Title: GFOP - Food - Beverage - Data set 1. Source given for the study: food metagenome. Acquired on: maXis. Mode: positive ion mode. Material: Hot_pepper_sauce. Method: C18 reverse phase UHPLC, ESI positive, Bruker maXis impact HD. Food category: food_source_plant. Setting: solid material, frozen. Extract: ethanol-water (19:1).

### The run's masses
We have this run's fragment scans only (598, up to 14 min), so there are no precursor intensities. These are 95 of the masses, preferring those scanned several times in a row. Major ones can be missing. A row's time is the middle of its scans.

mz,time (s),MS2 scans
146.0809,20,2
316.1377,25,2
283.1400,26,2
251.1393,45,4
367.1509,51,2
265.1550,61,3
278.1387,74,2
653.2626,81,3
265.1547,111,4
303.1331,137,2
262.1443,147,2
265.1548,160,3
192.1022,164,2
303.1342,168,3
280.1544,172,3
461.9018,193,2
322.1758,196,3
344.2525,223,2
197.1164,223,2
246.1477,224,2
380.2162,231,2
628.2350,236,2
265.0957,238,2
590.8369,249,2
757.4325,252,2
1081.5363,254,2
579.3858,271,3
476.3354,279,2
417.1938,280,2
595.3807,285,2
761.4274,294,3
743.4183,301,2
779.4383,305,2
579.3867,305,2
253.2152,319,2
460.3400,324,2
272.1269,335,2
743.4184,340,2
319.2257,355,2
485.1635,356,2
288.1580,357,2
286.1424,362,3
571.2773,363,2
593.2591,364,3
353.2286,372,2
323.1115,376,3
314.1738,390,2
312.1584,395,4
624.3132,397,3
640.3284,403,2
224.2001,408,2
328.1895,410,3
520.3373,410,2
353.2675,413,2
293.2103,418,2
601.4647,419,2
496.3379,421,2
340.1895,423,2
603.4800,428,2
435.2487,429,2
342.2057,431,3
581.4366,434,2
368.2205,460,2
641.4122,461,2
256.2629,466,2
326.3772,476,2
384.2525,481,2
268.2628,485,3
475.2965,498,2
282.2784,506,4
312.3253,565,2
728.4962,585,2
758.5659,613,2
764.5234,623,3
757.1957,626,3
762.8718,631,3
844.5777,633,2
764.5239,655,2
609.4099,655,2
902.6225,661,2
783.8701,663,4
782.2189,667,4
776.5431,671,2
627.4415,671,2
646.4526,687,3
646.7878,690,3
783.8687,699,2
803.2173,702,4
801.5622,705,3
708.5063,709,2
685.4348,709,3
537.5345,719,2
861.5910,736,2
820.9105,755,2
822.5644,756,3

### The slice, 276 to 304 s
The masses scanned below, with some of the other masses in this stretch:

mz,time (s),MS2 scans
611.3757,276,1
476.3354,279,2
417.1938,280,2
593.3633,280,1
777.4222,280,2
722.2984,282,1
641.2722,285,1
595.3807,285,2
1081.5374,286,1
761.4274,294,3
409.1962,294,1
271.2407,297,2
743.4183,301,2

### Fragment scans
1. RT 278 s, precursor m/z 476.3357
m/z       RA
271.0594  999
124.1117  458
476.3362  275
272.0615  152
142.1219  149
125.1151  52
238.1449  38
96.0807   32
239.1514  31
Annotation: Ion formula probably C28H46NO5+. A better scan would help confirm this. Some main peaks are unassigned, so the spectrum may be mixed.

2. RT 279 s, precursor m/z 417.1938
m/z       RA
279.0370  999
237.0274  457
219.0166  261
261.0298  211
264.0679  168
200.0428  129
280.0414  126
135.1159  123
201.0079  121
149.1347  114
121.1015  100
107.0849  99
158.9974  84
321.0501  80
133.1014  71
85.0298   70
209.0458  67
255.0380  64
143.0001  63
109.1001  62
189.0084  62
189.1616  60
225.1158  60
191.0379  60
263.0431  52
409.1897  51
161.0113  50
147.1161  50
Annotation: Low-mass fragments fit 135.1159 C10H15+, 133.1014 C10H13+, 121.1015 C9H13+, 109.1001 C8H13+, 107.0849 C8H11+. Formula: undetermined. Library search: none.

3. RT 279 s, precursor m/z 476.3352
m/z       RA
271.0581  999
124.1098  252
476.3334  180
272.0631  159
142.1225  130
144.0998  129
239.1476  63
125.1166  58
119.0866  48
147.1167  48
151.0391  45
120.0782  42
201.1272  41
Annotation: Ion formula probably C28H46NO5+. A better scan would help confirm this. Some main peaks are unassigned, so the spectrum may be mixed.

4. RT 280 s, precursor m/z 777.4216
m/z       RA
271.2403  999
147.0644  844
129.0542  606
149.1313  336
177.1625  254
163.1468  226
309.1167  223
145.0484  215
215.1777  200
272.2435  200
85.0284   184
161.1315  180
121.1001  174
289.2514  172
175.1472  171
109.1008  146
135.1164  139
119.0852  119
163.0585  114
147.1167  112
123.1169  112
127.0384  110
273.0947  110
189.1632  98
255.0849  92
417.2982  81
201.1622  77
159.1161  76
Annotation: Ion C38H65O16+, likely [M+H]+ of C38H64O16; structure open.
Fragment ions:
  417.2982 = C26H41O4+
  309.1167 = C12H21O9+
  289.2514 = C20H33O+
  273.0947 = C12H17O7+
  271.2403 = C20H31+
  255.0849 = C12H15O6+
  215.1777 = C16H23+
  201.1622 = C15H21+
  189.1632 = C14H21+
  177.1625 = C13H21+
  175.1472 = C13H19+
  163.1468 = C12H19+
  161.1315 = C12H17+
  159.1161 = C12H15+
  149.1313 = C11H17+
  147.1167 = C11H15+
  147.0644 = C6H11O4+
  145.0484 = C6H9O4+
  135.1164 = C10H15+
  129.0542 = C6H9O3+
  127.0384 = C6H7O3+
  123.1169 = C9H15+
  121.1001 = C9H13+
  119.0852 = C9H11+
  109.1008 = C8H13+
  85.0284 = C4H5O2+

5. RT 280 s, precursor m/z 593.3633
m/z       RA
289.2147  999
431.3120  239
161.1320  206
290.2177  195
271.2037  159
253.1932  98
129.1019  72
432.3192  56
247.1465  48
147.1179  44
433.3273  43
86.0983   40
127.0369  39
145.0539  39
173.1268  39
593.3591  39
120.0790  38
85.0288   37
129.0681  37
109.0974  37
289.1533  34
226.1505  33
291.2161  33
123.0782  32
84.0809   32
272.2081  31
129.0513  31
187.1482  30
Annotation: The ion is C33H53O9+.
Fragment ions:
  431.3120 = C27H43O4+
  289.2147 = C19H29O2+
  271.2037 = C19H27O+
  253.1932 = C19H25+
  247.1465 = C19H19+
  161.1320 = C12H17+

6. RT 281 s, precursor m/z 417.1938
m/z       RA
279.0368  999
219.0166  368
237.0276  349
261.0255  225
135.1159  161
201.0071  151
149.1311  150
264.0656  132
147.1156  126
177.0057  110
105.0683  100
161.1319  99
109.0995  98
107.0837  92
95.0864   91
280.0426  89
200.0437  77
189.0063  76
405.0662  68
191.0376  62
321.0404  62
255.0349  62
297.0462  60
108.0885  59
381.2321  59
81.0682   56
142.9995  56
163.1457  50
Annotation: Low-mass fragments fit 161.1319 C12H17+, 147.1156 C11H15+, 135.1159 C10H15+. Formula: undetermined. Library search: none.

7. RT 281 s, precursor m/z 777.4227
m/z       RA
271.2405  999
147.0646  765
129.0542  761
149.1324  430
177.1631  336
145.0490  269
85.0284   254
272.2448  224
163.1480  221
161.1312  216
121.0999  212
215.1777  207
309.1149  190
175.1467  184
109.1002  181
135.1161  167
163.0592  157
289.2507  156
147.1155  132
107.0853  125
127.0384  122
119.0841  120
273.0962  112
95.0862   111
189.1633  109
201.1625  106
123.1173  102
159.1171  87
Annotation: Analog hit: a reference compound | CC1OC(OC2C(CO)OC(OC3CCC4(C)C5CCC(C)(C(CO)OC6OC(CO)C(O)C(O)C6O)CC5=CCC4C3(C)C)C(O)C2O)C(O)C(O)C1O | [M+H]+ | delta -15.9949 | -O. Likely C38H64O16, observed as [M+H]+. The link is tentative.
Fragment ions:
  289.2507 = C20H33O+
  273.0962 = C12H17O7+
  271.2405 = C20H31+
  189.1633 = C14H21+
  175.1467 = C13H19+
  163.1480 = C12H19+
  163.0592 = C6H11O5+
  161.1312 = C12H17+
  159.1171 = C12H15+
  149.1324 = C11H17+
  147.1155 = C11H15+
  147.0646 = C6H11O4+
  145.0490 = C6H9O4+
  135.1161 = C10H15+
  129.0542 = C6H9O3+
  127.0384 = C6H7O3+
  123.1173 = C9H15+
  121.0999 = C9H13+
  109.1002 = C8H13+
  107.0853 = C8H11+
  95.0862 = C7H11+
  85.0284 = C4H5O2+

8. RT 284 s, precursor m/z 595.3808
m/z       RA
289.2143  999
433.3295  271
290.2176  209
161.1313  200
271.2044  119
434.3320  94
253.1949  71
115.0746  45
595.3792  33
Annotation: Ion C33H55O9+, likely [M+H]+ of C33H54O9; structure open.
Fragment ions:
  595.3792 = precursor
  433.3295 = C27H45O4+
  289.2143 = C19H29O2+
  271.2044 = C19H27O+
  253.1949 = C19H25+
  161.1313 = C12H17+
  115.0746 = C6H11O2+

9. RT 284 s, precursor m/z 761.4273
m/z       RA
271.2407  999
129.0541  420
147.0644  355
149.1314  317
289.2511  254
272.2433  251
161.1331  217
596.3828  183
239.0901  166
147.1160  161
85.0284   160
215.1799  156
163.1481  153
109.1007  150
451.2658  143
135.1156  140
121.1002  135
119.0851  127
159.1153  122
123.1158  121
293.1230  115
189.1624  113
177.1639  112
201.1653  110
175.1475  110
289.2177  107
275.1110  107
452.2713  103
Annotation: Low-mass fragments fit 163.1481 C12H19+, 149.1314 C11H17+, 147.1160 C11H15+, 135.1156 C10H15+, 123.1158 C9H15+, 121.1002 C9H13+, 119.0851 C9H11+, 109.1007 C8H13+, 85.0284 C4H5O2+. Formula: undetermined. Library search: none.

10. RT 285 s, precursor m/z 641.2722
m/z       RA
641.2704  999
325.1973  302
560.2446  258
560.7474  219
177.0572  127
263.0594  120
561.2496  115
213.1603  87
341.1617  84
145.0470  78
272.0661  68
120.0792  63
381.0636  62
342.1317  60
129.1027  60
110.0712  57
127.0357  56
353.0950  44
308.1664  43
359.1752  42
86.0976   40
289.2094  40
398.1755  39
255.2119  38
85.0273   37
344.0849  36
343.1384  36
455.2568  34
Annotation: Low-mass fragments fit 129.1027 C6H13N2O+, 85.0273 C4H5O2+. Formula: undetermined. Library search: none.

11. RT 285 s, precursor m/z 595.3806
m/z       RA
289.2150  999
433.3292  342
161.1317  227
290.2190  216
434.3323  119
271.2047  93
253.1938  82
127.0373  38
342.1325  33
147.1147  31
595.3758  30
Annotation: Ion C33H55O9+, likely [M+H]+ of C33H54O9; structure open.
Fragment ions:
  595.3758 = precursor
  433.3292 = C27H45O4+
  289.2150 = C19H29O2+
  271.2047 = C19H27O+
  253.1938 = C19H25+
  161.1317 = C12H17+

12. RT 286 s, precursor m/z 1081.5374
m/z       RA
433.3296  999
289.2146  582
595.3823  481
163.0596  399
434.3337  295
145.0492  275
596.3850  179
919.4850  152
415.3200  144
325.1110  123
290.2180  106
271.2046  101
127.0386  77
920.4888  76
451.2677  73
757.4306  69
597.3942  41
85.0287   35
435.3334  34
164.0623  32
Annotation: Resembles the [M+H-H2O]+ spectrum of Tomatoside A (CC(CCC1(O)OC2CC3C4CCC5CC(OC6OC(CO)C(OC7OC(CO)C(O)C(O)C7OC7OC(CO)C(O)C(O)C7O)C(O)C6O)CCC5(C)C4CCC3(C)C2C1C)COC1OC(CO)C(O)C(O)C1O, m/z 1065.5476); the precursor differs by +O. Ion formula C51H85O24+. Suggests an extra oxygen (hydroxylated or oxidized form). The formula is firmer than the structure.
Fragment ions:
  757.4306 = C39H65O14+
  595.3823 = C33H55O9+
  433.3296 = C27H45O4+
  415.3200 = C27H43O3+
  289.2146 = C19H29O2+
  271.2046 = C19H27O+
  163.0596 = C6H11O5+
  145.0492 = C6H9O4+

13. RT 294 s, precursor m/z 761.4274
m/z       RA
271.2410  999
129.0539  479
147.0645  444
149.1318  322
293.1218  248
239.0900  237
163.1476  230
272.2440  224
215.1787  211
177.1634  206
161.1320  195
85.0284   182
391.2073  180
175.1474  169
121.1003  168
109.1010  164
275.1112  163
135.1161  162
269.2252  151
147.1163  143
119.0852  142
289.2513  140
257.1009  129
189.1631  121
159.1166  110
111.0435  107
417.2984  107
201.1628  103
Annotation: Low-mass fragments fit 163.1476 C12H19+, 161.1320 C12H17+, 159.1166 C12H15+, 149.1318 C11H17+, 147.1163 C11H15+, 135.1161 C10H15+, 121.1003 C9H13+, 119.0852 C9H11+, 109.1010 C8H13+, 85.0284 C4H5O2+. Formula: undetermined. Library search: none.

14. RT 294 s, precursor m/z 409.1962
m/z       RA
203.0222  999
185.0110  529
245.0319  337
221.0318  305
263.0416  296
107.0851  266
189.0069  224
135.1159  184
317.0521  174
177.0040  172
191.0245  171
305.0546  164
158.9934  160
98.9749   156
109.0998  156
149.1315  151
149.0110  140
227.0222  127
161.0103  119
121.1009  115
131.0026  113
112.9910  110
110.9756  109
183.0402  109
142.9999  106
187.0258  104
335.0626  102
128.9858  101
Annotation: Low-mass fragments fit 149.1315 C11H17+, 135.1159 C10H15+, 121.1009 C9H13+, 107.0851 C8H11+. Formula: undetermined. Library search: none.

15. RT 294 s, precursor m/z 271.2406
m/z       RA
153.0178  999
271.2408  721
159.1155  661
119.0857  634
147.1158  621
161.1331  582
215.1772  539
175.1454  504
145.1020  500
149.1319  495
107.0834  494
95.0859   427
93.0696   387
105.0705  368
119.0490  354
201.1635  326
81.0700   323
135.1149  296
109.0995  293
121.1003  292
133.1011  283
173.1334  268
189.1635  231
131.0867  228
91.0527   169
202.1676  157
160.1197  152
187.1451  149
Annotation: The ion is C20H31+.

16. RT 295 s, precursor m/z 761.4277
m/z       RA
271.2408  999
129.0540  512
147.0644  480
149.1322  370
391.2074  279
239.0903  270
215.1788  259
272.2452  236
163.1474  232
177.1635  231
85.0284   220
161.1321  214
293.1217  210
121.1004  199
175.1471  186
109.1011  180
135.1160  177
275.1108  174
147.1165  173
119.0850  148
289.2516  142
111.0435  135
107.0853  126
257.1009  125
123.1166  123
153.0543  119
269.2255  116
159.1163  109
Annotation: Low-mass fragments fit 163.1474 C12H19+, 161.1321 C12H17+, 159.1163 C12H15+, 153.0543 C8H9O3+, 149.1322 C11H17+, 147.1165 C11H15+, 135.1160 C10H15+, 123.1166 C9H15+, 121.1004 C9H13+, 119.0850 C9H11+, 109.1011 C8H13+, 107.0853 C8H11+, 85.0284 C4H5O2+. Formula: undetermined. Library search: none.

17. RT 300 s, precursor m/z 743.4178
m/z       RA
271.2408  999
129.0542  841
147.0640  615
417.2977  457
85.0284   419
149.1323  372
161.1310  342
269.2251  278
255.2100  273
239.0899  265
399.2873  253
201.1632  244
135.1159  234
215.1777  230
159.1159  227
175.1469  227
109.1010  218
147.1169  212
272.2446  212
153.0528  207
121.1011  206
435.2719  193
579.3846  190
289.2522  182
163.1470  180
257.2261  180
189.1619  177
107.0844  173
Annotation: Ion C38H63O14+, likely [M+H]+ of C38H62O14; structure open.
Fragment ions:
  579.3846 = C33H55O8+
  435.2719 = C25H39O6+
  417.2977 = C26H41O4+
  399.2873 = C26H39O3+
  289.2522 = C20H33O+
  271.2408 = C20H31+
  269.2251 = C20H29+
  257.2261 = C19H29+
  255.2100 = C19H27+
  239.0899 = C12H15O5+
  215.1777 = C16H23+
  201.1632 = C15H21+
  175.1469 = C13H19+
  163.1470 = C12H19+
  161.1310 = C12H17+
  159.1159 = C12H15+
  149.1323 = C11H17+
  147.1169 = C11H15+
  147.0640 = C6H11O4+
  135.1159 = C10H15+
  129.0542 = C6H9O3+
  121.1011 = C9H13+
  109.1010 = C8H13+
  107.0844 = C8H11+
  85.0284 = C4H5O2+

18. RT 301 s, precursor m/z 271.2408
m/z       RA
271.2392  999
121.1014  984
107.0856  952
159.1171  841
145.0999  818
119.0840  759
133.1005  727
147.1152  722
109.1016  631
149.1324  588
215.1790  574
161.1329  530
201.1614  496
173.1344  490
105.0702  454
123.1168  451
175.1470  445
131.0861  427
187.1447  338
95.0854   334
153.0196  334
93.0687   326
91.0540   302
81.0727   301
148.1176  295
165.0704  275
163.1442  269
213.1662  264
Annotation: The ion is C20H31+.
Fragment ions:
  271.2392 = precursor
  215.1790 = C16H23+ loss of C4H8
  175.1470 = C13H19+ loss of C7H12
  161.1329 = C12H17+
  159.1171 = C12H15+
  149.1324 = C11H17+
  145.0999 = C11H13+
  133.1005 = C10H13+
  131.0861 = C10H11+
  123.1168 = C9H15+
  121.1014 = C9H13+
  109.1016 = C8H13+
  107.0856 = C8H11+
  105.0702 = C8H9+
  95.0854 = C7H11+
  93.0687 = C7H9+
  91.0540 = C7H7+

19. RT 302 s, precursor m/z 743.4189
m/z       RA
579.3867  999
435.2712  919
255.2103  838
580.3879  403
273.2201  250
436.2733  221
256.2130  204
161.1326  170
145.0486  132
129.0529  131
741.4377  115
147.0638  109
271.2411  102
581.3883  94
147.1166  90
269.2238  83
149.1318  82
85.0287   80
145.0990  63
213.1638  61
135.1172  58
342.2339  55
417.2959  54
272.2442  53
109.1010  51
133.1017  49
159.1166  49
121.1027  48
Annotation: Ion formula probably C38H63O14+.
Fragment ions:
  579.3867 = C33H55O8+
  435.2712 = C25H39O6+
  273.2201 = C19H29O+
  271.2411 = C20H31+
  255.2103 = C19H27+
  213.1638 = C16H21+
  161.1326 = C12H17+
  159.1166 = C12H15+
  149.1318 = C11H17+
  147.1166 = C11H15+
  147.0638 = C6H11O4+
  145.0486 = C6H9O4+
  135.1172 = C10H15+
  133.1017 = C10H13+
  109.1010 = C8H13+
  85.0287 = C4H5O2+

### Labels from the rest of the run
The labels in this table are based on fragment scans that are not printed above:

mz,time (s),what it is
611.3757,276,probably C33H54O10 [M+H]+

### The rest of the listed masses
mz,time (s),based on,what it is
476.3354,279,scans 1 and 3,tentatively C28H46NO5+ (the spectrum may be mixed)
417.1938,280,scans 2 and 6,no label
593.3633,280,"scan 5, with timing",probably [M+H-H2O]+ of the molecule that gives 611.3757 (C33H54O10)
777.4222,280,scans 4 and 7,probably C38H64O16 [M+H]+
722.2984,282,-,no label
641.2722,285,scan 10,no label
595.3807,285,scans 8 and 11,probably C33H54O9 [M+H]+
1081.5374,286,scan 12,C51H85O24+
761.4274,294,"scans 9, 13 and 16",no label
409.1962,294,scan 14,no label
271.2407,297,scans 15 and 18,probably C20H31+
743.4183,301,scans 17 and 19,probably C38H62O14 [M+H]+

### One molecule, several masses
- At 276 s, 2 masses probably come from one molecule, C33H54O10: 611.3757 [M+H]+ and 593.3633 [M+H-H2O]+.